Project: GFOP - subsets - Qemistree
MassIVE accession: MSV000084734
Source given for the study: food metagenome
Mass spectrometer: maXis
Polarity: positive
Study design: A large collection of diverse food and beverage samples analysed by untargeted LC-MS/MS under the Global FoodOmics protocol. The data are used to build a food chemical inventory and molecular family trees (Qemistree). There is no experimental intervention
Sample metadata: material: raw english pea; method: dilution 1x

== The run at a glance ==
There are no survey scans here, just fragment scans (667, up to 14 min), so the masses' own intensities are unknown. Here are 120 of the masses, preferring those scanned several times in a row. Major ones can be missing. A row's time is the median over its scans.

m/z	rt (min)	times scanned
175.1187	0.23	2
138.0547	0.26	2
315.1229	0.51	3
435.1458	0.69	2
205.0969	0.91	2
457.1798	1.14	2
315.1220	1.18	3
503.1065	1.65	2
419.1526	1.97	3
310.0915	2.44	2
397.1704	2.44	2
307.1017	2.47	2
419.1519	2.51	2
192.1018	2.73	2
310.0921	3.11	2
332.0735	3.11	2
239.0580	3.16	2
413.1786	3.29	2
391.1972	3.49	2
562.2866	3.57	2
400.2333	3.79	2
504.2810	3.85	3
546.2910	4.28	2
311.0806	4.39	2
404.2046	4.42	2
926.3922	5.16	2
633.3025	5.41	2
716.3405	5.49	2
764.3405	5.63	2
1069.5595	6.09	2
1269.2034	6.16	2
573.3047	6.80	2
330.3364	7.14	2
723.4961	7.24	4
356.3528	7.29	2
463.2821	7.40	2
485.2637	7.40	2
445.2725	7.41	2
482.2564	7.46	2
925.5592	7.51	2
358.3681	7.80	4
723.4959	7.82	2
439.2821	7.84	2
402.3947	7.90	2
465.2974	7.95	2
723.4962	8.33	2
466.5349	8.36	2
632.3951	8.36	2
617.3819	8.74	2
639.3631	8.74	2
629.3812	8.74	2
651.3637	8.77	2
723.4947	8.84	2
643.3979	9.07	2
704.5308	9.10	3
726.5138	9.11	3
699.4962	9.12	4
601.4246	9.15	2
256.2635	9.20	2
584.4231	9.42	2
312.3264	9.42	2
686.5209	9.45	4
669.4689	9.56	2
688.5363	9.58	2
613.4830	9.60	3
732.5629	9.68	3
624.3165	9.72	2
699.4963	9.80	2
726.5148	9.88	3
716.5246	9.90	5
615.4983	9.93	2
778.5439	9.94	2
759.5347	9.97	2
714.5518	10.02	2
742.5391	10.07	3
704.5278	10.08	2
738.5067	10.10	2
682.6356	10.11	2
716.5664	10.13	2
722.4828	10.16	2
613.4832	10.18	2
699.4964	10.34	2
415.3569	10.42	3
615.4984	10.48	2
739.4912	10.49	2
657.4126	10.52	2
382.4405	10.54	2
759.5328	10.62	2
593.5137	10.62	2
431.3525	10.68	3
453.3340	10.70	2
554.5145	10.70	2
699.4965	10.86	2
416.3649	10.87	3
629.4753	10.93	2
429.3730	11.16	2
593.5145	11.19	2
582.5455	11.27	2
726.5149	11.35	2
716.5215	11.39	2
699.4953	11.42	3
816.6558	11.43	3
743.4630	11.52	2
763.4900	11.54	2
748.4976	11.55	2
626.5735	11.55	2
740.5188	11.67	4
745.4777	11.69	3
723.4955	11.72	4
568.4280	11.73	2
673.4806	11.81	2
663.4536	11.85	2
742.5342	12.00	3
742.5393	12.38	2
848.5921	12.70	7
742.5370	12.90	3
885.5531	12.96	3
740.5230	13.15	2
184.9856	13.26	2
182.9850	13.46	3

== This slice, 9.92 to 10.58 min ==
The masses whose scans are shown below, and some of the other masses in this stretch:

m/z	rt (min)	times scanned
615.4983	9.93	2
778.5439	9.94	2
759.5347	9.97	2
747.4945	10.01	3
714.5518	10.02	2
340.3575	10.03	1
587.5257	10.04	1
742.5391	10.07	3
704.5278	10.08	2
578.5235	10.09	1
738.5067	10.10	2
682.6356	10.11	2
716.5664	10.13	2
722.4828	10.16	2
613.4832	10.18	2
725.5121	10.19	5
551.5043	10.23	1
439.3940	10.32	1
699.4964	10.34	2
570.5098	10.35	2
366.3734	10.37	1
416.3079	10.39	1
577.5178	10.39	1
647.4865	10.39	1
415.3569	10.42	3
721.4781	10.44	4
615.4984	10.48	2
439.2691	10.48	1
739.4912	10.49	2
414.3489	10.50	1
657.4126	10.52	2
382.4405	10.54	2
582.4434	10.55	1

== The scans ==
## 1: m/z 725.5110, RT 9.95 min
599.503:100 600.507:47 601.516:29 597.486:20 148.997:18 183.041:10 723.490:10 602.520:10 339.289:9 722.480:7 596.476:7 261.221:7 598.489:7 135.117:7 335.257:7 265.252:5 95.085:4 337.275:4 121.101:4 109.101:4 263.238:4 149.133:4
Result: Ion C41H74O8P+, likely [M+H]+ of C41H73O8P; structure open.

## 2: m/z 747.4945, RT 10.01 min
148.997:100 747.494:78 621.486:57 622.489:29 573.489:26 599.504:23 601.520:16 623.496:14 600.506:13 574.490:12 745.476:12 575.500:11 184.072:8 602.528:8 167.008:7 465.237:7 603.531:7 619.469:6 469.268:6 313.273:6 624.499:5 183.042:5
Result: Ion C41H73NaO8P+, likely [M+Na]+ of C41H73O8P; structure open. Likely class: Glycerophospholipids.
Peak assignments: 148.997 C2H7NaO4P+; 167.008 C2H9NaO5P+; 313.273 C19H37O3+; 465.237 C23H39NaO6P+; 469.268 C23H43NaO6P+; 573.489 C37H65O4+ loss of C4H8NaO4P; 575.500 C35H68NaO4+ loss of C6H5O4P; 601.520 C39H69O4+ loss of C2H4NaO4P; 747.494 C41H73NaO8P+ (precursor)

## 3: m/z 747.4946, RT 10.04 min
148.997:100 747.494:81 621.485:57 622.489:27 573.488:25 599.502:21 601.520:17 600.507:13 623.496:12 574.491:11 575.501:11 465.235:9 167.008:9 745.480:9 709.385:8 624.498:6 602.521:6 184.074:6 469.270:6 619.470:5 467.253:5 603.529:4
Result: Ion C41H73NaO8P+, likely [M+Na]+ of C41H73O8P; structure open. Likely class: Glycerophospholipids.
Peak assignments: 148.997 C2H7NaO4P+; 167.008 C2H9NaO5P+; 467.253 C23H41NaO6P+; 601.520 C39H69O4+ loss of C2H4NaO4P; 747.494 C41H73NaO8P+ (precursor)

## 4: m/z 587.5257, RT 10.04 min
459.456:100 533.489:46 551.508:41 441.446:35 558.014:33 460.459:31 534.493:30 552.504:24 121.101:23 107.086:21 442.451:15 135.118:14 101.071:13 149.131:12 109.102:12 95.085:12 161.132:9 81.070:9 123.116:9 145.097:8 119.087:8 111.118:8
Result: By mass alone: 145.097 C6H13N2O2+, 135.118 C10H15+, 121.101 C9H13+, 107.086 C8H11+, 101.071 C4H9N2O+, 95.085 C7H11+, 81.070 C6H9+.

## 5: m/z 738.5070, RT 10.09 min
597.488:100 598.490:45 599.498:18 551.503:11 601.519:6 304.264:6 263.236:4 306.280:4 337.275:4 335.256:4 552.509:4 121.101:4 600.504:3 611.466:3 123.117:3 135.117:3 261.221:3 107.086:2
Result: Lipid: PE 36:5 (C41H72NO8P, [M+H]+).
Peak assignments: 304.264 C20H34NO+; 551.503 C35H67O4+ loss of C6H6NO4P; 597.488 C39H65O4+ loss of C2H8NO4P; 601.519 C39H69O4+ loss of C2H4NO4P

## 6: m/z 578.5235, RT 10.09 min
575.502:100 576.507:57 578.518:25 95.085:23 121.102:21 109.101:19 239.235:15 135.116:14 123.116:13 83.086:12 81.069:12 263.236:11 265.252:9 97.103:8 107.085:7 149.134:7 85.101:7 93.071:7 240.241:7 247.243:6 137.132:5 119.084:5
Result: By mass alone: 137.132 C10H17+, 121.102 C9H13+, 109.101 C8H13+, 107.085 C8H11+, 95.085 C7H11+, 85.101 C6H13+, 83.086 C6H11+, 81.069 C6H9+.

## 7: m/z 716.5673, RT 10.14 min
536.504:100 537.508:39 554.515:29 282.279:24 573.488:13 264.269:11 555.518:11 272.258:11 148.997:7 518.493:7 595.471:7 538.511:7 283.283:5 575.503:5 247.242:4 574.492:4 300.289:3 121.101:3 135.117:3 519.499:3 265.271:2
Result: Ion C40H78NO9+, likely [M+H]+ of C40H77NO9; structure open. Likely class: Sphingolipids.
Peak assignments: 247.242 C18H31+; 264.269 C18H34N+; 272.258 C16H34NO2+; 282.279 C18H36NO+; 518.493 C34H64NO2+ loss of C6H14O7; 536.504 C34H66NO3+ loss of C6H12O6; 554.515 C34H68NO4+ loss of C6H10O5; 573.488 C37H65O4+; 575.503 C37H67O4+

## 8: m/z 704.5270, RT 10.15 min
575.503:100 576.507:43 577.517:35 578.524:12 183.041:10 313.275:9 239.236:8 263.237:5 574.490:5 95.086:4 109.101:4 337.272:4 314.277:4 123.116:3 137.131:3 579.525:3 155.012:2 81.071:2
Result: Ion C38H75NO8P+, likely [M+NH4]+ of C38H71O8P; structure open. Likely class: Glycerophospholipids.
Peak assignments: 95.086 C7H11+; 109.101 C8H13+; 183.041 C5H12O5P+; 239.236 C16H31O+; 263.237 C18H31O+; 313.275 C19H37O3+; 575.503 C37H67O4+

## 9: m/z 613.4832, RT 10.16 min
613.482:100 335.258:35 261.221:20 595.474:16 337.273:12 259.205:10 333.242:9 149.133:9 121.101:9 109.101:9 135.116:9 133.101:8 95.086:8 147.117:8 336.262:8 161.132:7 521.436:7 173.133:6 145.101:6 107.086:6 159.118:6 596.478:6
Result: Composition C39H65O5+; not identified further. Likely class: Glycerolipids.
Peak assignments: 95.086 C7H11+; 107.086 C8H11+; 109.101 C8H13+; 121.101 C9H13+; 133.101 C10H13+; 135.116 C10H15+; 145.101 C11H13+; 147.117 C11H15+; 149.133 C11H17+; 159.118 C12H15+; 161.132 C12H17+; 173.133 C13H17+; 259.205 C18H27O+; 261.221 C18H29O+; 333.242 C21H33O3+; 335.258 C21H35O3+; 337.273 C21H37O3+; 521.436 C36H57O2+ loss of C3H8O3; 595.474 C39H63O4+ loss of H2O; 613.482 C39H65O5+ (precursor)

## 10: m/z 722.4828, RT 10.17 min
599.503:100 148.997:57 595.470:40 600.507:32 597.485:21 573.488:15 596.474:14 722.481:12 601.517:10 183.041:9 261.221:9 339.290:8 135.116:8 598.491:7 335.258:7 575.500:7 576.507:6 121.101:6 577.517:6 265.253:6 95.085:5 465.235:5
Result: Tentative composition C39H71NaO8P+. The selected precursor is its M+1 isotope peak.

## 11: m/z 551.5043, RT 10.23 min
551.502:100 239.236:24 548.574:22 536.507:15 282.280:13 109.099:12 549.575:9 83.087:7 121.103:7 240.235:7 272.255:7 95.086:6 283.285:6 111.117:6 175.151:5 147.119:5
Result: Tentative composition C35H67O4+.

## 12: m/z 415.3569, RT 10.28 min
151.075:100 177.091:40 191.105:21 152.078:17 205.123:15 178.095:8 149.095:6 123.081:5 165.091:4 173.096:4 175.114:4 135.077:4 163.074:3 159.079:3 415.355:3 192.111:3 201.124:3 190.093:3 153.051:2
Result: Ranked ion formulas (unconfirmed): C28H47O2+, score 0.86. Assuming C28H47O2+: assigned ions: 205.123 C13H17O2+, 177.091 C11H13O2+, 173.096 C12H13O+, 165.091 C10H13O2+, 151.075 C9H11O2+, 149.095 C10H13O+, 123.081 C8H11O+.

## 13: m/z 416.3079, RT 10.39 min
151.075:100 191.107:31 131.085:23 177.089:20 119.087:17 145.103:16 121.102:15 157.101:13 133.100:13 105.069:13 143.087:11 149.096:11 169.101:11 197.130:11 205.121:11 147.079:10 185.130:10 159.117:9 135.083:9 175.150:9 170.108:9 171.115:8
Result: By mass alone: 169.101 C13H13+, 159.117 C12H15+, 157.101 C12H13+, 149.096 C10H13O+, 131.085 C10H11+, 121.102 C9H13+.

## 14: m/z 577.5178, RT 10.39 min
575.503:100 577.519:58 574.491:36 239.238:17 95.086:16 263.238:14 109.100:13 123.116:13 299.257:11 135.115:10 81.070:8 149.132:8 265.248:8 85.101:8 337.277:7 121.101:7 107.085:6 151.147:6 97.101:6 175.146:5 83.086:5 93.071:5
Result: By mass alone: 123.116 C9H15+, 121.101 C9H13+, 107.085 C8H11+, 97.101 C7H13+, 95.086 C7H11+, 93.071 C7H9+, 85.101 C6H13+, 83.086 C6H11+, 81.070 C6H9+.

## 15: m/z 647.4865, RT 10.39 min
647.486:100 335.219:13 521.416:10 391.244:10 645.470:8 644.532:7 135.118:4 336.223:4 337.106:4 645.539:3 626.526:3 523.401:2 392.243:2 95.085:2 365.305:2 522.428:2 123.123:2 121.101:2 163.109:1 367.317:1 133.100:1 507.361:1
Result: Tentative composition C37H68NaO7+.
Peak assignments: 95.085 C7H11+; 121.101 C9H13+; 135.118 C10H15+; 163.109 C9H16NaO+; 335.219 C18H32NaO4+; 365.305 C23H41O3+; 391.244 C21H36NaO5+; 521.416 C30H58NaO5+ loss of C7H10O2; 523.401 C31H55O6+ loss of C6H13NaO; 647.486 C37H68NaO7+ (precursor)

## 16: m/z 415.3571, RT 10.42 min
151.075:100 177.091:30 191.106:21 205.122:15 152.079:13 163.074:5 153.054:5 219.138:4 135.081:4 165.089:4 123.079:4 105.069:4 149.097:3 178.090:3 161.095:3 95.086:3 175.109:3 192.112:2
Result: Tentative composition C28H47O2+. Likely class: Prenol lipids.
Peak assignments: 135.081 C9H11O+; 151.075 C9H11O2+; 177.091 C11H13O2+; 191.106 C12H15O2+; 205.122 C13H17O2+; 219.138 C14H19O2+ loss of C14H28

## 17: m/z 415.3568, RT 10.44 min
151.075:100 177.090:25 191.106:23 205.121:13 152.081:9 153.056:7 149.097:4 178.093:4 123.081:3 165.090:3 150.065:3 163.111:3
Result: Ranked ion formulas (unconfirmed): C28H47O2+, score 0.63. Assuming C28H47O2+: assigned ions: 205.121 C13H17O2+, 177.090 C11H13O2+, 151.075 C9H11O2+, 149.097 C10H13O+.

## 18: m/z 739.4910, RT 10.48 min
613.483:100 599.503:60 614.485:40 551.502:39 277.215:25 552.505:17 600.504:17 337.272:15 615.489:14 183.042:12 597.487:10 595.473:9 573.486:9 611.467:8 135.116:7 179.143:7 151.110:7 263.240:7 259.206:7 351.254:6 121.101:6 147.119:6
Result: By mass alone: 135.116 C10H15+, 121.101 C9H13+.

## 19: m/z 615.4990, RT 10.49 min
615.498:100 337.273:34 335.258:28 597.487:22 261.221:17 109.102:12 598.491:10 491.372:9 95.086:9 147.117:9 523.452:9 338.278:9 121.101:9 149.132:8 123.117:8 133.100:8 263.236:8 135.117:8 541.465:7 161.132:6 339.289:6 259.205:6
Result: Composition C39H67O5+; not identified further. Likely class: Glycerolipids.
Peak assignments: 95.086 C7H11+; 109.102 C8H13+; 121.101 C9H13+; 123.117 C9H15+; 135.117 C10H15+; 147.117 C11H15+; 149.132 C11H17+; 161.132 C12H17+; 259.205 C18H27O+; 261.221 C18H29O+; 263.236 C18H31O+; 335.258 C21H35O3+; 337.273 C21H37O3+; 339.289 C21H39O3+; 491.372 C30H51O5+ loss of C9H16; 523.452 C36H59O2+ loss of C3H8O3; 597.487 C39H65O4+ loss of H2O; 615.498 C39H67O5+ (precursor)

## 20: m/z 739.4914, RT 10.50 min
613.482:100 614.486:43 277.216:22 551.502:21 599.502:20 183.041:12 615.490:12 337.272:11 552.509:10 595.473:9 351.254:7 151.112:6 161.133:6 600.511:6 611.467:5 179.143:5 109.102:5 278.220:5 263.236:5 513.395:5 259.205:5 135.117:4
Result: Tentative composition C39H73NaO9P+. This ion alone may not settle the call.
Peak assignments: 109.102 C8H13+; 135.117 C10H15+; 151.112 C10H15O+; 161.133 C12H17+; 179.143 C12H19O+; 259.205 C18H27O+; 263.236 C18H31O+; 277.216 C18H29O2+; 337.272 C19H38NaO3+; 351.254 C21H35O4+; 599.502 C37H68NaO4+ loss of C2H5O5P

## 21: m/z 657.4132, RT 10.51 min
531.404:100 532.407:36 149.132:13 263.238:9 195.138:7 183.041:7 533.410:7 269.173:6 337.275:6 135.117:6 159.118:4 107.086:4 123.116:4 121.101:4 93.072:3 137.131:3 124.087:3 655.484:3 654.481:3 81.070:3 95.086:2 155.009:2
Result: Tentative composition C35H62O9P+.
Ranked candidates for C35H61O9P [M+H]+: 0.19 CCCCCC=CCC=CCCCCCCCC(=O)OCC(COP(=O)(O)OCC)OC(=O)CCCCCCCC=CCC=O (in silico); 0.81 other
Peak assignments: 135.117 C10H15+; 149.132 C11H17+; 159.118 C12H15+; 183.041 C5H12O5P+; 195.138 C12H19O2+; 263.238 C18H31O+; 337.275 C21H37O3+; 531.404 C33H55O5+ loss of C2H7O4P

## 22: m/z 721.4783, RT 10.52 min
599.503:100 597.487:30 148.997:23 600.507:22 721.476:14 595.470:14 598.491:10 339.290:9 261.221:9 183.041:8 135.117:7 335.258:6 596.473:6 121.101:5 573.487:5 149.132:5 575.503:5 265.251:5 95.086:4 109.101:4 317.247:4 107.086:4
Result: Ion C39H71NaO8P+, likely [M+Na]+ of C39H71O8P; structure open. Likely class: Glycerophospholipids.
Peak assignments: 95.086 C7H11+; 109.101 C8H13+; 121.101 C9H13+; 135.117 C10H15+; 148.997 C2H7NaO4P+; 149.132 C11H17+; 261.221 C18H29O+; 265.251 C16H34NaO+; 335.258 C21H35O3+; 339.290 C21H39O3+; 597.487 C37H66NaO4+ loss of C2H5O4P; 599.503 C37H68NaO4+ loss of C2H3O4P; 721.476 C39H71NaO8P+ (precursor)

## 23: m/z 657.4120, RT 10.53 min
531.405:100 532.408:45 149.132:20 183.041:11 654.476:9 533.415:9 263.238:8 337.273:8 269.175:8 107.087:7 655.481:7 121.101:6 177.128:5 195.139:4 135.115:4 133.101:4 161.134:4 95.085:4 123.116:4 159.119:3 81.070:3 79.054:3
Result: Tentative composition C35H62O9P+.
Ranked candidates for C35H61O9P [M+H]+: 0.19 CCCCCC=CCC=CCCCCCCCC(=O)OCC(COP(=O)(O)OCC)OC(=O)CCCCCCCC=CCC=O (in silico); 0.81 other
Peak assignments: 121.101 C9H13+; 133.101 C10H13+; 149.132 C11H17+; 177.128 C12H17O+; 183.041 C5H12O5P+; 195.139 C12H19O2+; 263.238 C18H31O+; 269.175 C15H25O4+; 337.273 C21H37O3+; 531.405 C33H55O5+ loss of C2H7O4P

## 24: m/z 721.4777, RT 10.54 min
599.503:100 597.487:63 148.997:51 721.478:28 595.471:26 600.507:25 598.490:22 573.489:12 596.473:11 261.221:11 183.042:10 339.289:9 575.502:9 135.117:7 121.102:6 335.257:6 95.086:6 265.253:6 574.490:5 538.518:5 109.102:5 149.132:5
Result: Ion C39H71NaO8P+, likely [M+Na]+ of C39H71O8P; structure open. Likely class: Glycerophospholipids.
Peak assignments: 95.086 C7H11+; 109.102 C8H13+; 121.102 C9H13+; 135.117 C10H15+; 148.997 C2H7NaO4P+; 149.132 C11H17+; 261.221 C18H29O+; 265.253 C18H33O+; 339.289 C21H39O3+; 573.489 C37H65O4+ loss of C2H6NaO4P; 597.487 C37H66NaO4+ loss of C2H5O4P; 599.503 C37H68NaO4+ loss of C2H3O4P; 721.478 C39H71NaO8P+ (precursor)

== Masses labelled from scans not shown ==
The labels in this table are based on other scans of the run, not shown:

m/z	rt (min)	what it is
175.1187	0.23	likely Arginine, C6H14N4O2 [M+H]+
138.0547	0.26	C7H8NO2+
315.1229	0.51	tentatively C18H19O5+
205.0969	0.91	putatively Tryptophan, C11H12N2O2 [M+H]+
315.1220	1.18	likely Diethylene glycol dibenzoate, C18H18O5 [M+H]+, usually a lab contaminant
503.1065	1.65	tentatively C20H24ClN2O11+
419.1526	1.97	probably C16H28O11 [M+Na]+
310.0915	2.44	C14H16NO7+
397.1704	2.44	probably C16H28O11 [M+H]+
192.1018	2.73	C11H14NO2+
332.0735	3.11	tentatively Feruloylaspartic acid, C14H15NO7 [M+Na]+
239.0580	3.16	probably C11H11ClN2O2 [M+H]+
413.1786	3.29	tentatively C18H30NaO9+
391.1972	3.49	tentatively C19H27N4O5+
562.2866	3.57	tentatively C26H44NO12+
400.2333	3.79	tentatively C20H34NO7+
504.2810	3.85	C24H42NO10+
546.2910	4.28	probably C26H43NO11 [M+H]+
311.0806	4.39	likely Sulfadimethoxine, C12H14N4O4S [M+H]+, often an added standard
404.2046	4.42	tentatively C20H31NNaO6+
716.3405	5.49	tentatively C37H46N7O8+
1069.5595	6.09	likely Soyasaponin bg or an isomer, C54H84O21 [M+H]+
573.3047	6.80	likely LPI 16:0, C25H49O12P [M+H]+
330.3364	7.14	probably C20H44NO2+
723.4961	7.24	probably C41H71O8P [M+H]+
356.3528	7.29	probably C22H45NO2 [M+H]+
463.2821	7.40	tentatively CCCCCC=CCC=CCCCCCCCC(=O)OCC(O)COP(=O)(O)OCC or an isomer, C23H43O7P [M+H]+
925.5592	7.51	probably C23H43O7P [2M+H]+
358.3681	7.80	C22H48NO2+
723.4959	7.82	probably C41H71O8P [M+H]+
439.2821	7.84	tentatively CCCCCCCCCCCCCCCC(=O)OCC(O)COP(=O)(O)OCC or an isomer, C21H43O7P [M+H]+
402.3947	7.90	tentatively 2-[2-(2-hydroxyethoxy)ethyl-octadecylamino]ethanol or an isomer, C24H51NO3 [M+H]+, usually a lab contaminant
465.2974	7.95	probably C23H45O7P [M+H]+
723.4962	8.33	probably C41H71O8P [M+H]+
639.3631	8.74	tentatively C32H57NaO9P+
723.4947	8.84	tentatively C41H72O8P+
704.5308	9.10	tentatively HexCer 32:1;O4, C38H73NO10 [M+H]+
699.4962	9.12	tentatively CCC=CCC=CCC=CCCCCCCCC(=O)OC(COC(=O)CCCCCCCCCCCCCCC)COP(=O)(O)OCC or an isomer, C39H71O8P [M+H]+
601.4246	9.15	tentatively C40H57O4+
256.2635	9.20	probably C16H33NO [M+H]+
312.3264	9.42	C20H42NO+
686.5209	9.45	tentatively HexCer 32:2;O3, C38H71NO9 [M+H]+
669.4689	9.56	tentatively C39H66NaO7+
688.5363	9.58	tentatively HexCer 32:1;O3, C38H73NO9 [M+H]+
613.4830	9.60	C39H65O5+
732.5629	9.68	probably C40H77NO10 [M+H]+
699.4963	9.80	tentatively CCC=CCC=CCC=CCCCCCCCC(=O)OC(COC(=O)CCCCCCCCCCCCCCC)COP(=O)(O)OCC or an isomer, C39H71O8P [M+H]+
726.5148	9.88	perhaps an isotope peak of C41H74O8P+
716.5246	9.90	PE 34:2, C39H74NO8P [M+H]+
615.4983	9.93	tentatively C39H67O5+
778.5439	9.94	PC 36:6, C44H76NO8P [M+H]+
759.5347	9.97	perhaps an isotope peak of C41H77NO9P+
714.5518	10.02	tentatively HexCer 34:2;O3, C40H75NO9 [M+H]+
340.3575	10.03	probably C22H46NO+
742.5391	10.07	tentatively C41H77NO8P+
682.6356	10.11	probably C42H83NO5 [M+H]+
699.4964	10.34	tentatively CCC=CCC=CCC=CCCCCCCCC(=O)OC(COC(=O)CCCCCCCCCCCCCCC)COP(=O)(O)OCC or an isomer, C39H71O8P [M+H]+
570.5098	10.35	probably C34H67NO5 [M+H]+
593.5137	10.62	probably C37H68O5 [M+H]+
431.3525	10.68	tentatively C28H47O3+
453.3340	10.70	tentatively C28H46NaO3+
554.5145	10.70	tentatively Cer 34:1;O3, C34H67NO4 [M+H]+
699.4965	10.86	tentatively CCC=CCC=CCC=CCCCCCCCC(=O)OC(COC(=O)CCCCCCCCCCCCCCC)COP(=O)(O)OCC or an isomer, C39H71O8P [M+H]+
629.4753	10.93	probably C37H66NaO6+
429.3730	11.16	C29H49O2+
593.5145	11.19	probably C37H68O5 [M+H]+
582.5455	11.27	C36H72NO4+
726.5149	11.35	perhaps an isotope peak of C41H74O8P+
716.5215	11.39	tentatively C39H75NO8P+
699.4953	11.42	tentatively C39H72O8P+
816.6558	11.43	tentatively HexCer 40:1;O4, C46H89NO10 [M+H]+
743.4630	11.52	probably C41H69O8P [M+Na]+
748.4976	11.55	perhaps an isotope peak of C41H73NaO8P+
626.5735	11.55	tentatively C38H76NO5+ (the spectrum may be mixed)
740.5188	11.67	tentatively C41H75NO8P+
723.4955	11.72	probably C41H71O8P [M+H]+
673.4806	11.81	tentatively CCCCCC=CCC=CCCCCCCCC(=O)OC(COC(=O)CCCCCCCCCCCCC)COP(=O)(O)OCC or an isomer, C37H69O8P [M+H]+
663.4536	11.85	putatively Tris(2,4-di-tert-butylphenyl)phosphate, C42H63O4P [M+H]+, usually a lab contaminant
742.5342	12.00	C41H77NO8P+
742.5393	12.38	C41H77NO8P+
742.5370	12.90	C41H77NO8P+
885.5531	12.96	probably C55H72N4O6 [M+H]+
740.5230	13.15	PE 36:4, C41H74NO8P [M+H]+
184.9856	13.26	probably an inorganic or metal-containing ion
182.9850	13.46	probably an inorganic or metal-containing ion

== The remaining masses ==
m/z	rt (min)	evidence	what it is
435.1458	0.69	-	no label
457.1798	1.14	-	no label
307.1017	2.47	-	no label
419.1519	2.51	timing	probably [M+Na]+ of the molecule that gives 397.1704 (C16H28O11)
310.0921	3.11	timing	probably [M+H]+ of the molecule that gives 332.0735 (tentatively Feruloylaspartic acid)
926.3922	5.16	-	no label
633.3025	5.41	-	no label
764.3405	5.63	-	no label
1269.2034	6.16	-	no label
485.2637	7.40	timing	probably [M+Na]+ of the molecule that gives 463.2821 (tentatively CCCCCC=CCC=CCCCCCCCC(=O)OCC(O)COP(=O)(O)OCC or an isomer)
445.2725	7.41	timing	probably [M+H-H2O]+ of the molecule that gives 463.2821 (tentatively CCCCCC=CCC=CCCCCCCCC(=O)OCC(O)COP(=O)(O)OCC or an isomer)
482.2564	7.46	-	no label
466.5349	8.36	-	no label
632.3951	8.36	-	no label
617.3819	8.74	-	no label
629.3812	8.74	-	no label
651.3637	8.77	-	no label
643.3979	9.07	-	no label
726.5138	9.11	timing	probably [M+Na]+ of the molecule that gives 704.5308 (tentatively HexCer 32:1;O4)
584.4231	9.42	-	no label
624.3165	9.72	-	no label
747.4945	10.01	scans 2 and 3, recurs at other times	probably C41H73O8P [M+Na]+ (perhaps background, or a peak's tail)
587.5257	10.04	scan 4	no label
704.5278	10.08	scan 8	probably C38H71O8P [M+NH4]+
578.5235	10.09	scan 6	no label
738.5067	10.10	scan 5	PE 36:5, C41H72NO8P [M+H]+
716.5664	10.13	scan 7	probably C40H77NO9 [M+H]+
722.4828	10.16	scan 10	perhaps an isotope peak of C39H71NaO8P+
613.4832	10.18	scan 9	C39H65O5+
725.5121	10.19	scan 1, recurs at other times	probably C41H73O8P [M+H]+ (perhaps background, or a peak's tail)
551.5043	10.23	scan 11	tentatively C35H67O4+
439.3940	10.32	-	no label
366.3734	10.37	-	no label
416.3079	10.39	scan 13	no label
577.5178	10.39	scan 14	no label
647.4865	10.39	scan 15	tentatively C37H68NaO7+
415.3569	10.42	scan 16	tentatively C28H47O2+
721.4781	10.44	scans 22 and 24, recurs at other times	probably C39H71O8P [M+Na]+ (perhaps background, or a peak's tail)
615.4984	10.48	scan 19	C39H67O5+
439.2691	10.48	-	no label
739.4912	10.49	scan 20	tentatively C39H73NaO9P+
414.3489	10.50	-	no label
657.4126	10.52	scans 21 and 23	tentatively C35H62O9P+
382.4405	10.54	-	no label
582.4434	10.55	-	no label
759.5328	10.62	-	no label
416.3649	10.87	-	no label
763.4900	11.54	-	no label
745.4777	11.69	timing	probably [M+Na]+ of the molecule that gives 723.4955 (C41H71O8P)
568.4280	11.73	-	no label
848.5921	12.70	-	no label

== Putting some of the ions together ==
- At 2.44 min, 2 masses probably come from one molecule, C16H28O11: 397.1704 [M+H]+ and 419.1519 [M+Na]+.
- At 3.11 min, 2 masses probably come from one molecule, tentatively Feruloylaspartic acid (C14H15NO7): 332.0735 [M+Na]+ and 310.0921 [M+H]+.
- At 7.40 min, 3 masses probably come from one molecule, tentatively CCCCCC=CCC=CCCCCCCCC(=O)OCC(O)COP(=O)(O)OCC or an isomer (C23H43O7P): 463.2821 [M+H]+, 485.2637 [M+Na]+ and 445.2725 [M+H-H2O]+.
- At 9.10 min, 2 masses probably come from one molecule, tentatively HexCer 32:1;O4 (C38H73NO10): 704.5308 [M+H]+ and 726.5138 [M+Na]+.
- At 11.72 min, 2 masses probably come from one molecule, C41H71O8P: 723.4955 [M+H]+ and 745.4777 [M+Na]+.